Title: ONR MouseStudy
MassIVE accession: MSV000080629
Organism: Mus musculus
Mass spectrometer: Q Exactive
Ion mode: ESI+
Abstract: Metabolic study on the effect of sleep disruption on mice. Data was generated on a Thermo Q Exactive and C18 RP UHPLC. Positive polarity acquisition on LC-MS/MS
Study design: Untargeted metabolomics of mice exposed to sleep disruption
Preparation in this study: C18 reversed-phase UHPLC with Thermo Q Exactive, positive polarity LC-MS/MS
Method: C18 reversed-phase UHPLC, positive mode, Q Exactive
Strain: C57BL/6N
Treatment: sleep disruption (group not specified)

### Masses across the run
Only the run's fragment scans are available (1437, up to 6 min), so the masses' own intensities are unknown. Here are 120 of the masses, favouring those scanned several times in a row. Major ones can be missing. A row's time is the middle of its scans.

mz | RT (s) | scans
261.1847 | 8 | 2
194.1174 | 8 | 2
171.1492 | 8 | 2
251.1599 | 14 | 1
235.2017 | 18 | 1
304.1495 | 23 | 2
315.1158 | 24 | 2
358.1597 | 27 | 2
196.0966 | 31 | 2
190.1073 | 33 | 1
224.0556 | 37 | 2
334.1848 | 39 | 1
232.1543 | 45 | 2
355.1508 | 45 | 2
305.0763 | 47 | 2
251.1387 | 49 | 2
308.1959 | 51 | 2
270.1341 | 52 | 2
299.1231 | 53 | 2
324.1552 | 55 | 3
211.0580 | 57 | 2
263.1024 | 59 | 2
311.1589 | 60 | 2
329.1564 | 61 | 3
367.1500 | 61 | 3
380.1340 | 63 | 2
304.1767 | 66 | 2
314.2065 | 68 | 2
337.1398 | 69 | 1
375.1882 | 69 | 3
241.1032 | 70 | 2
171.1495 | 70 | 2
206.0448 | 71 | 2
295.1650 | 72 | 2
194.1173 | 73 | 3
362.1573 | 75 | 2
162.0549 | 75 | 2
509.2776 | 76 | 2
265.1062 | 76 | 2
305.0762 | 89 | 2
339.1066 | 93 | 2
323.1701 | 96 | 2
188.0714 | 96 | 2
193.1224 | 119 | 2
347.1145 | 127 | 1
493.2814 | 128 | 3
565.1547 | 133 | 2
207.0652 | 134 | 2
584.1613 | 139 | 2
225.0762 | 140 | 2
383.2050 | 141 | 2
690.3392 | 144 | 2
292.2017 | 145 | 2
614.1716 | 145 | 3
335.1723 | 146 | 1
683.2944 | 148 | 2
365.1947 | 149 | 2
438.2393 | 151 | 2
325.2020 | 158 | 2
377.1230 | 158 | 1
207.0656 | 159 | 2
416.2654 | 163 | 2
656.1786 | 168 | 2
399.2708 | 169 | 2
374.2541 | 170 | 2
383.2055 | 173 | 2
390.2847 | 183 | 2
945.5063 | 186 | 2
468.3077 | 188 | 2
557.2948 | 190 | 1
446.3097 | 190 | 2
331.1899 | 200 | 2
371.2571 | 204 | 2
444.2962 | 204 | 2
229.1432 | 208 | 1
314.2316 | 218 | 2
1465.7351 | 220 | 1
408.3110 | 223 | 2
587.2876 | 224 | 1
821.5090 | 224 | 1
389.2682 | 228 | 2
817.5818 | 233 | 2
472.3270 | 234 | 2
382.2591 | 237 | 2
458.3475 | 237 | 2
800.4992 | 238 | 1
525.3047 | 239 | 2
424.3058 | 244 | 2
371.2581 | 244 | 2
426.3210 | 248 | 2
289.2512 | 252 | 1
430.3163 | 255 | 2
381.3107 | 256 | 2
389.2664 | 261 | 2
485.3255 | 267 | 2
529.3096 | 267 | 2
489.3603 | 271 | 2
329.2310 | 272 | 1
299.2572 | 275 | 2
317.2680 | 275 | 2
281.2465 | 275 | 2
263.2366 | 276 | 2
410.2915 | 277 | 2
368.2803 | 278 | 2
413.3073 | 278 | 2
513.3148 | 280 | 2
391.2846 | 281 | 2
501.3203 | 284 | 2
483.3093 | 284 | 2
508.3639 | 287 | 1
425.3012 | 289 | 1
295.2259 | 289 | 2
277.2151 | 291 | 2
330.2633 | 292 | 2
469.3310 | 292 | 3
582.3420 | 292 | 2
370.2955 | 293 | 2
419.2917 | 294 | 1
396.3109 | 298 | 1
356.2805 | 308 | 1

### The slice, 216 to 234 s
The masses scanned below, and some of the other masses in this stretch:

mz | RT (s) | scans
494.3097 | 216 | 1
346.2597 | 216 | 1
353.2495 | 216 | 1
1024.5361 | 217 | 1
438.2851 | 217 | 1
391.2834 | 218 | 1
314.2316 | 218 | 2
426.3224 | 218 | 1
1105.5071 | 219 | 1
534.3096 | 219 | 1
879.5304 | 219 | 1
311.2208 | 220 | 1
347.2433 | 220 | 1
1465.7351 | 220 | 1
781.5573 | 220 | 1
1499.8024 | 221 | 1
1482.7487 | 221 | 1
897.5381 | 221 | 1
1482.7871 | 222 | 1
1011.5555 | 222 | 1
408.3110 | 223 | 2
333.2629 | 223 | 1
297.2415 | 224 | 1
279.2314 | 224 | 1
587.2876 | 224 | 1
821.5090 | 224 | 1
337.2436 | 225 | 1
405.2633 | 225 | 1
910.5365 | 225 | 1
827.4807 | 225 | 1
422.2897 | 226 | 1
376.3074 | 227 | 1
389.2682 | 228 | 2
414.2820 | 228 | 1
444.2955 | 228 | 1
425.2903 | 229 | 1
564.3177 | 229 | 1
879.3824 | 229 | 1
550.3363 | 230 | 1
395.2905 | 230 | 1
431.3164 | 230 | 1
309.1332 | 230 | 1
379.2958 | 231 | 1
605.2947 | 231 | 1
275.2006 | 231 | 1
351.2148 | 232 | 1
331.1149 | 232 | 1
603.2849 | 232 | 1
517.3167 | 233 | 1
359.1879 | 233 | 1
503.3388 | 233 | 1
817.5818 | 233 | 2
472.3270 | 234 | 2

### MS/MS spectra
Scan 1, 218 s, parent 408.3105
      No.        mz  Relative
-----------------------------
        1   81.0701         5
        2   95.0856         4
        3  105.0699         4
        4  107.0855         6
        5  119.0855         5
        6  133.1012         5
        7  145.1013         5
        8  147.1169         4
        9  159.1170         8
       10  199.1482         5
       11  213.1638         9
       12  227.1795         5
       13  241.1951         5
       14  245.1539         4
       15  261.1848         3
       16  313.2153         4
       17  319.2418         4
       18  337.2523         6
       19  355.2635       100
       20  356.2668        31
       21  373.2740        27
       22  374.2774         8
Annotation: [M+NH4]+ of C24H38O4; a weak lead is 7alpha-hydroxy-3-oxo-5beta-cholan-24-oate, CC(CCC(=O)O)C1CCC2C3C(O)CC4CC(=O)CCC4(C)C3CCC12C or something close to it. Confidence 0.69. Likely class: Steroids and steroid derivatives.

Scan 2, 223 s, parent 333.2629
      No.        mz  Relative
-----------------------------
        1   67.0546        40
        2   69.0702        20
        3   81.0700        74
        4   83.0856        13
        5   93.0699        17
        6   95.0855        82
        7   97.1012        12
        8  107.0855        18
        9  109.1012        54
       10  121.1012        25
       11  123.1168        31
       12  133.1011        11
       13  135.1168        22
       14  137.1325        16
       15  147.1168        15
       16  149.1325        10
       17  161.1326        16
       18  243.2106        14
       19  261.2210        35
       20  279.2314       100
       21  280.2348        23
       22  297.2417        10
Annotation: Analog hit: 13,14-dihydro Prostaglandin F1-alpha | CCCCCC(O)CCC1C(O)CC(O)C1CCCCCCC(=O)O | [M+H]+ | delta -26.0157 | -C2H2. That gives C18H36O5 ([M+H]+). Likely change: C2H2 fewer. The formula is firmer than the structure.

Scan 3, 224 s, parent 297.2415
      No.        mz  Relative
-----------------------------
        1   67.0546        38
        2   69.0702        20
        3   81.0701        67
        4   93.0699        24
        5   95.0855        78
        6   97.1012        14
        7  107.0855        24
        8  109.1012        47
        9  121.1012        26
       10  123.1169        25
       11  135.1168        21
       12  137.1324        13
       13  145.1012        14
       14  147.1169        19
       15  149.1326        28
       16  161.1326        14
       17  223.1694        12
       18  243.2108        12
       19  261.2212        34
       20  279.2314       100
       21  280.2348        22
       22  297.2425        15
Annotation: Elutes with scan 2, and together they fit one molecule, C18H36O5, as [M+H]+ there and [M+H-2H2O]+ here. That would make the ion C18H33O3+.

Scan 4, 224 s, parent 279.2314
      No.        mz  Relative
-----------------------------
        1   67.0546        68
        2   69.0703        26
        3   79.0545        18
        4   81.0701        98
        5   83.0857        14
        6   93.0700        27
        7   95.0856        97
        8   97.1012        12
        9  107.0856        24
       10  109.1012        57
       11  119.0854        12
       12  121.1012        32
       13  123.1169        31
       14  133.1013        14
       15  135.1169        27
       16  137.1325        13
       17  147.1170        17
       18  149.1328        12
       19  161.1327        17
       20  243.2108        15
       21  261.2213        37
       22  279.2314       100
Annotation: Ion formula C18H31O2+; adduct and structure open. Confidence 1.00.

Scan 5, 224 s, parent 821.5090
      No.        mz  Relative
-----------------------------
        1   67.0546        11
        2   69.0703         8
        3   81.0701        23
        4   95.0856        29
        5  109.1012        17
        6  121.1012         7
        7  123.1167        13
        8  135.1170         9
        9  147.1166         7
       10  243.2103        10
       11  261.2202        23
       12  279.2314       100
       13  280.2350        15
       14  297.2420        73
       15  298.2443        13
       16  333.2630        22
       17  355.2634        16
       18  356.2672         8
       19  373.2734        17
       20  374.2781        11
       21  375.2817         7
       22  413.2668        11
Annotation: By mass alone: 123.1167 C9H15+, 109.1012 C8H13+, 95.0856 C7H11+, 81.0701 C6H9+, 67.0546 C5H7+.

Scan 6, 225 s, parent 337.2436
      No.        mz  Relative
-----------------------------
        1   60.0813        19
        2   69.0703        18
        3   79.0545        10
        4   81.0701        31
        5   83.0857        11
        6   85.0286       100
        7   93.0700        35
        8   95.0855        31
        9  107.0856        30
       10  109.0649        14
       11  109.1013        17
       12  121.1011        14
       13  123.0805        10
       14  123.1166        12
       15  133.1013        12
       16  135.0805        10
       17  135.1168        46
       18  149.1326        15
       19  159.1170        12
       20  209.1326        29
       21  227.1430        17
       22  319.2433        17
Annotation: Tentative formulas, best first: C14H33N4O5+, score 0.08. By mass alone: 135.1168 C10H15+, 95.0855 C7H11+, 93.0700 C7H9+, 85.0286 C4H5O2+, 81.0701 C6H9+. Often a marker: 85.0286 (the acylcarnitine marker); isomers are possible.

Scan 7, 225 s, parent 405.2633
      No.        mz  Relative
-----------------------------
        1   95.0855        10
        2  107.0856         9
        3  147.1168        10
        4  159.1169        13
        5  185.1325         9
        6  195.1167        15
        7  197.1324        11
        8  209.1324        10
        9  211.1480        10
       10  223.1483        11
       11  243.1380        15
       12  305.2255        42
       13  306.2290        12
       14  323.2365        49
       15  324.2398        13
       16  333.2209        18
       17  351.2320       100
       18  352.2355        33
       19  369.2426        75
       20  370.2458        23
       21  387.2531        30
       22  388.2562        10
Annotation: Level 2: 3a-7,12-diketo-cholanic-acid | C24H36O5 | [M+H]+ | CC(CCC(=O)O)C1CCC2C3C(=O)CC4CC(O)CCC4(C)C3CC(=O)C12C Stereochemistry is not determined.

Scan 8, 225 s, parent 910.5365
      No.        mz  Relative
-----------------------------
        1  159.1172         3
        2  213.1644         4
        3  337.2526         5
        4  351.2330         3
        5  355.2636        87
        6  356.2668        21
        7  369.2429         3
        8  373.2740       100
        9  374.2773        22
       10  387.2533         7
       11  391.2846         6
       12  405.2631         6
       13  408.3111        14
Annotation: Ion C44H80NO18+, likely [2M+NH4]+ of C22H38O9; structure open. Another ion of the same compound would help confirm this. Confidence 0.75.

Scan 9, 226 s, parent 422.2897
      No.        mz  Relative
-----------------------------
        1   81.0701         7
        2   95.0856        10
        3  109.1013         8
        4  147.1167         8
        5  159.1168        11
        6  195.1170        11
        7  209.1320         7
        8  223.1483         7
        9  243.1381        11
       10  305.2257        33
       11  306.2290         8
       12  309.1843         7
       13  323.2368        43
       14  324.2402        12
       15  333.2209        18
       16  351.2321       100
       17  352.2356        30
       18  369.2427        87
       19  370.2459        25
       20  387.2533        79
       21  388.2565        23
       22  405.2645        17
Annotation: Comes out with scan 7, and together they fit one molecule, C24H36O5, as [M+H]+ there and [M+NH4]+ here. [M+NH4]+ of C24H36O5; a weak lead is 3a-7,12-diketo-cholanic-acid, CC(CCC(=O)O)C1CCC2C3C(=O)CC4CC(O)CCC4(C)C3CC(=O)C12C or something close to it. Confidence 0.65. Likely class: Steroids and steroid derivatives.
Possible structures for C24H36O5 [M+NH4]+ (probability): 3a-7,12-diketo-cholanic-acid, CC(CCC(=O)O)C1CCC2C3C(=O)CC4CC(O)CCC4(C)C3CC(=O)C12C: 0.34 | 3alpha-Hydroxy-1,7-dioxo-5beta-cholan-24-oic Acid, CC(CCC(=O)O)C1CCC2C3C(=O)CC4CC(O)CC(=O)C4(C)C3CCC12C: 0.05 | CC(CCC(=O)O)C1CCC2C3CC(=O)C4CC(=O)CCC4(C)C3CC(O)C12C: 0.03 | none of these: 0.58

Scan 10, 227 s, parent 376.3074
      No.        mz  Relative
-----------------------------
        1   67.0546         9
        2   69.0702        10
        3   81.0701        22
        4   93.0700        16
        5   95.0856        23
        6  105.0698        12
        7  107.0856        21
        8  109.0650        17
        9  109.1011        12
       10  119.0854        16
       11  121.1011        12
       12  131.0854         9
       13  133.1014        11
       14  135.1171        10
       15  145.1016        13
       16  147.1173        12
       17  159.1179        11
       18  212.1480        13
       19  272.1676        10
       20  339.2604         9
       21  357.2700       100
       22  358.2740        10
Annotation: Best ion formula, uncertain: C20H42NO5+. This scan alone may not settle the call. Confidence 0.69.

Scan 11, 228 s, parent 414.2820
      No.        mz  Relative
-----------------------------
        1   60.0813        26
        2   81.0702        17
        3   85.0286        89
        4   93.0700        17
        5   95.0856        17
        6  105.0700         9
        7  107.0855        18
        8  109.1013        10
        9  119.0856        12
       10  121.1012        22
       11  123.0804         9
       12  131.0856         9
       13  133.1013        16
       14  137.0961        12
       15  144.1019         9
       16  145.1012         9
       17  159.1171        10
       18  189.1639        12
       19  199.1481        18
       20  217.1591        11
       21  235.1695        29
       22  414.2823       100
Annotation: Ion C22H40NO6+, likely [M+H]+ of C22H39NO6; structure open. Confidence 0.96.

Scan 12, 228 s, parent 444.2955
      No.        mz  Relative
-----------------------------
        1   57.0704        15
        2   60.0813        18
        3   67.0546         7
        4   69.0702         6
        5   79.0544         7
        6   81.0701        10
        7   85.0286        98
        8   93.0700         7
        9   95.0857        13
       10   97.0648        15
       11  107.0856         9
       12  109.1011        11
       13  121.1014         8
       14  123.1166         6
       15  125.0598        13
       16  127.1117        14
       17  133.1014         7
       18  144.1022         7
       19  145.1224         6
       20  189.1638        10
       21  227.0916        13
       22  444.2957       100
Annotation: Ion C23H42NO7+, likely [M+H]+ of C23H41NO7; structure open. Confidence 0.76. Likely class: Fatty Acyls.

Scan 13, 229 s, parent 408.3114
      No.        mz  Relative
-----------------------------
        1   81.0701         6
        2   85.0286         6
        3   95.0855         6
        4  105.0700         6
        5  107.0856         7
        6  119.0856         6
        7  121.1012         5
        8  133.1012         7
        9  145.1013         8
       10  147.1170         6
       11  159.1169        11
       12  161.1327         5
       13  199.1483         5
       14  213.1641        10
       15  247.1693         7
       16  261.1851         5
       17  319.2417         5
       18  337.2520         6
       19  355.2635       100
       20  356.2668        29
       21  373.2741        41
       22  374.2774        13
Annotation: [M+NH4]+ of C24H38O4; a weak lead is 7alpha-hydroxy-3-oxo-5beta-cholan-24-oate, CC(CCC(=O)O)C1CCC2C3C(O)CC4CC(=O)CCC4(C)C3CCC12C or something close to it. Confidence 0.68. Likely class: Steroids and steroid derivatives.

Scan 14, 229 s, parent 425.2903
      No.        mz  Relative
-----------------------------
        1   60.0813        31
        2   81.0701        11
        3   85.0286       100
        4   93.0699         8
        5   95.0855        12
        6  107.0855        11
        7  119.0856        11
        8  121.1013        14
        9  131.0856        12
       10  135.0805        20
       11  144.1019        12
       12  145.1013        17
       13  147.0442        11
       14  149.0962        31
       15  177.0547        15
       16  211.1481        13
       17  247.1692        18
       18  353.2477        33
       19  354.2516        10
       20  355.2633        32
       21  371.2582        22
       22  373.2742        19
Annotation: Best ion formula, uncertain: C24H41O6+. Confidence 0.53.

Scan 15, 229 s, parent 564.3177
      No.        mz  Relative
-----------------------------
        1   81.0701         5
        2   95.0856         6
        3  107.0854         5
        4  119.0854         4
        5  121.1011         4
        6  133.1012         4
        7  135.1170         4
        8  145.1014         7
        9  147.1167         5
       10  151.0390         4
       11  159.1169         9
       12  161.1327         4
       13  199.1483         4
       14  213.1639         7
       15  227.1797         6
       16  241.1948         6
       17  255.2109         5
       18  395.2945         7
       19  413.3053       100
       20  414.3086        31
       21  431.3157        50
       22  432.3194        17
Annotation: Ion C27H50NO9S+, likely [M+NH4]+ of C27H46O9S; structure open.

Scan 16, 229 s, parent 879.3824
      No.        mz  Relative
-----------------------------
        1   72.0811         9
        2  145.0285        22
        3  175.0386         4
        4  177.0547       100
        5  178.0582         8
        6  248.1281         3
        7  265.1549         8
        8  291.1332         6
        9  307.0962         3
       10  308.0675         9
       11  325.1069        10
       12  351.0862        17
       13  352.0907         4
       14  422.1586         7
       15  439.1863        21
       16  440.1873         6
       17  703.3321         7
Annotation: Ion C48H55N4O12+, likely [M+H]+ of C48H54N4O12; structure open. Confidence 0.88.

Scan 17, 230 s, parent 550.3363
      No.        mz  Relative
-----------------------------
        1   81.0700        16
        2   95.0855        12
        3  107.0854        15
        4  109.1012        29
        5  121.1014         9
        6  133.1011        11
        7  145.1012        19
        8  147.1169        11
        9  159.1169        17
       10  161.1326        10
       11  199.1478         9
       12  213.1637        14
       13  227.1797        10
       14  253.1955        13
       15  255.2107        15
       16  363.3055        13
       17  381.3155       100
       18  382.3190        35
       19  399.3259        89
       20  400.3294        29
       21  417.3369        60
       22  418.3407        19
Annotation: Ion C27H52NO8S+, likely [M+NH4]+ of C27H48O8S; structure open.

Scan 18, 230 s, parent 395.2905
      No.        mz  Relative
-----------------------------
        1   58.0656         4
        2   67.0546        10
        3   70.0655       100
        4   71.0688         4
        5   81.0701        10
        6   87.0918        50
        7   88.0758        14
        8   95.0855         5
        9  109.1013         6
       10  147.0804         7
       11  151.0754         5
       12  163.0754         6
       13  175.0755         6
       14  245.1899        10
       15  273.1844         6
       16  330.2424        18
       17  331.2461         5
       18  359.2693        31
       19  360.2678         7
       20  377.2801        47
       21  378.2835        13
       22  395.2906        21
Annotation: Ion formula C22H39N2O4+; adduct and structure open. Confidence 0.99.

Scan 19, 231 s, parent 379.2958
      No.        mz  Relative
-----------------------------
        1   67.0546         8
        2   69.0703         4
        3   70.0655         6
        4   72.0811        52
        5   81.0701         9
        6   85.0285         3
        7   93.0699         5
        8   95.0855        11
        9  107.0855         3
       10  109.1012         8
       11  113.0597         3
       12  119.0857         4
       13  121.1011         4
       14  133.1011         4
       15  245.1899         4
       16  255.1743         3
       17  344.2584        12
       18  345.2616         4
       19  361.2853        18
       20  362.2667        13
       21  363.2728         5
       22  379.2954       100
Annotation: Ion C22H39N2O3+, likely [M+H]+ of C22H38N2O3; structure open. Confidence 0.84.

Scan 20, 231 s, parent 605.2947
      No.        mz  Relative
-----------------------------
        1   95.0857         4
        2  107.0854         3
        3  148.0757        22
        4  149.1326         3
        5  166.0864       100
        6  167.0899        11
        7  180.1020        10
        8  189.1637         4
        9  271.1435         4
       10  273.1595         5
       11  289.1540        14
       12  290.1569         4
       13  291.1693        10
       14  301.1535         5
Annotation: Best ion formula, uncertain: C33H41N4O7+. This scan alone may not settle the call. Confidence 0.74.

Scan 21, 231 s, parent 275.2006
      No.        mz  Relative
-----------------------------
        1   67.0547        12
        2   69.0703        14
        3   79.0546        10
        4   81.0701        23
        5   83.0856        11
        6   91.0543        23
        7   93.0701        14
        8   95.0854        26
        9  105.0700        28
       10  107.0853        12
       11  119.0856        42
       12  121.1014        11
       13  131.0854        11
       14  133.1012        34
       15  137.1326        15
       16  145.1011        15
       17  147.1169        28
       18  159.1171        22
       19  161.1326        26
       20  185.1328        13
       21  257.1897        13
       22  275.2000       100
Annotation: Ion formula C18H27O2+; adduct and structure open. Confidence 1.00. Likely class: Fatty Acyls.

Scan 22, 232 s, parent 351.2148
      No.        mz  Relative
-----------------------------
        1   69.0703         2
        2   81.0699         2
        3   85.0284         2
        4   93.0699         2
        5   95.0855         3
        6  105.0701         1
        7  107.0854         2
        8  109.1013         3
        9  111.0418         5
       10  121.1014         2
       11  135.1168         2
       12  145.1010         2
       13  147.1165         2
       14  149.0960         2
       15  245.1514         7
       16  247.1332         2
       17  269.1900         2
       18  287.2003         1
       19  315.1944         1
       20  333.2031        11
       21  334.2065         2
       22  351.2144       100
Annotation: Ion C20H31O5+, likely [M+H]+ of C20H30O5; structure open. This scan alone may not settle the call. Confidence 0.75.
Possible structures for C20H30O5 [M+H]+ (probability): CC(C)C1(OO)C=C2C(=O)CC3C(C)(C(=O)O)CCCC3(C)C2CC1: 0.19 | CC(C)C12CCC3(OO1)C(=CCC1C(C)(C(=O)O)CCCC13C)C2O: 0.05 | CC1(C(=O)O)CCCC2(C)C1CCC1=CC3(C(C)(C)O)CCC12OO3: 0.03 | CC(C)C12C=C3C(O)CC4C(C)(C(=O)O)CCCC4(C)C3(CC1)OO2: 0.03 | none of these: 0.70

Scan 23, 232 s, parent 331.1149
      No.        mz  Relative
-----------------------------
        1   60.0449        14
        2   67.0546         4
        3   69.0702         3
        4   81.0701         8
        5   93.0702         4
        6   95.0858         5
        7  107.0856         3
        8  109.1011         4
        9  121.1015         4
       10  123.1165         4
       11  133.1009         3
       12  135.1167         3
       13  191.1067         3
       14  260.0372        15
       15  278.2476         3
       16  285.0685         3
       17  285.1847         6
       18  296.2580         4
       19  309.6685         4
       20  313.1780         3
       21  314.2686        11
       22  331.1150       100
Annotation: Best ion formula, uncertain: C16H20NaO6+.

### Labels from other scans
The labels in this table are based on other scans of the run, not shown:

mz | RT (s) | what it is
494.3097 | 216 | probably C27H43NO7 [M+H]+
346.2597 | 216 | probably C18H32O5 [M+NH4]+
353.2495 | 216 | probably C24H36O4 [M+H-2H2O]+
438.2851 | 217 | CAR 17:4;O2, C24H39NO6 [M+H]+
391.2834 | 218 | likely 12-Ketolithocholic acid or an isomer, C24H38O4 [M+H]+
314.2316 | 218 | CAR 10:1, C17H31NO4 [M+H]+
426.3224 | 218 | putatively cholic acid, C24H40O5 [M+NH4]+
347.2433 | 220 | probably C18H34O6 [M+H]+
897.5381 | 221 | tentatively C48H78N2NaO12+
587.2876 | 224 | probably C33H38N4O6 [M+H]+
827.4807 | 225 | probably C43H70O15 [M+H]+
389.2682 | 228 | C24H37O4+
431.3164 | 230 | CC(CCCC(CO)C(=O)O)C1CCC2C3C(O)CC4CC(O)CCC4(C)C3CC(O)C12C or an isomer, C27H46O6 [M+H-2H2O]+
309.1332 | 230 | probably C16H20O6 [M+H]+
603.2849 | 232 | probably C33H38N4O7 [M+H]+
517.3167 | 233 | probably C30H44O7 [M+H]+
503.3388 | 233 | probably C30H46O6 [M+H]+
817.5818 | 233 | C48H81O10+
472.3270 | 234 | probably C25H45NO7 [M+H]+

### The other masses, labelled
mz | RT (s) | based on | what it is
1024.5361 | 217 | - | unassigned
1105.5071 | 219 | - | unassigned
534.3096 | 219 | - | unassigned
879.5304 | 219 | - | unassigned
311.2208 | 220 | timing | probably [M+H-2H2O]+ of the molecule that gives 347.2433 (C18H34O6)
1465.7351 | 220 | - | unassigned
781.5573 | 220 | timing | probably [2M+H]+ of the molecule that gives 391.2834 (likely 12-Ketolithocholic acid or an isomer)
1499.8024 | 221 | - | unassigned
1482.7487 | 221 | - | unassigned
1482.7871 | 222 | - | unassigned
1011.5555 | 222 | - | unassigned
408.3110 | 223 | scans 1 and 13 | tentatively 7alpha-hydroxy-3-oxo-5beta-cholan-24-oate or an isomer, C24H38O4 [M+NH4]+
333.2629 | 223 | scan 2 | probably C18H36O5 [M+H]+
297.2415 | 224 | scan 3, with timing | probably [M+H-2H2O]+ of the molecule that gives 333.2629 (C18H36O5)
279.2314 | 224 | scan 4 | C18H31O2+
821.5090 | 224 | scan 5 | unassigned
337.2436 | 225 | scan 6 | unassigned
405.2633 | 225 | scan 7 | putatively 3a-7,12-diketo-cholanic-acid, C24H36O5 [M+H]+
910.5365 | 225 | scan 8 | probably C22H38O9 [2M+NH4]+
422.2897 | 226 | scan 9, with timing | probably [M+NH4]+ of the molecule that gives 405.2633 (putatively 3a-7,12-diketo-cholanic-acid)
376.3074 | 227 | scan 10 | tentatively C20H42NO5+
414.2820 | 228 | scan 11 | probably C22H39NO6 [M+H]+
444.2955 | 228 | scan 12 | probably C23H41NO7 [M+H]+
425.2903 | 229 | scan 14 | tentatively C24H41O6+
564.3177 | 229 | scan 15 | probably C27H46O9S [M+NH4]+
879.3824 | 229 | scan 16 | probably C48H54N4O12 [M+H]+
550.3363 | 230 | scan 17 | probably C27H48O8S [M+NH4]+
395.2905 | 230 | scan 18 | C22H39N2O4+
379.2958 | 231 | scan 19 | probably C22H38N2O3 [M+H]+
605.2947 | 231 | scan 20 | tentatively C33H41N4O7+
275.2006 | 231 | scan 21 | C18H27O2+
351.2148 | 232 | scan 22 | probably C20H30O5 [M+H]+
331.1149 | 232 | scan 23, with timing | probably [M+Na]+ of the molecule that gives 309.1332 (C16H20O6)
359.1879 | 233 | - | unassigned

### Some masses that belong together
- At 218 s, 2 masses probably come from one molecule, likely 12-Ketolithocholic acid or an isomer (C24H38O4): 391.2834 [M+H]+ and 781.5573 [2M+H]+.
- At 220 s, 2 masses probably come from one molecule, C18H34O6: 347.2433 [M+H]+ and 311.2208 [M+H-2H2O]+.
- At 223 s, 2 masses probably come from one molecule, C18H36O5: 333.2629 [M+H]+ and 297.2415 [M+H-2H2O]+.
- At 225 s, 2 masses probably come from one molecule, putatively 3a-7,12-diketo-cholanic-acid (C24H36O5): 405.2633 [M+H]+ and 422.2897 [M+NH4]+.
- At 230 s, 2 masses probably come from one molecule, C16H20O6: 309.1332 [M+H]+ and 331.1149 [M+Na]+.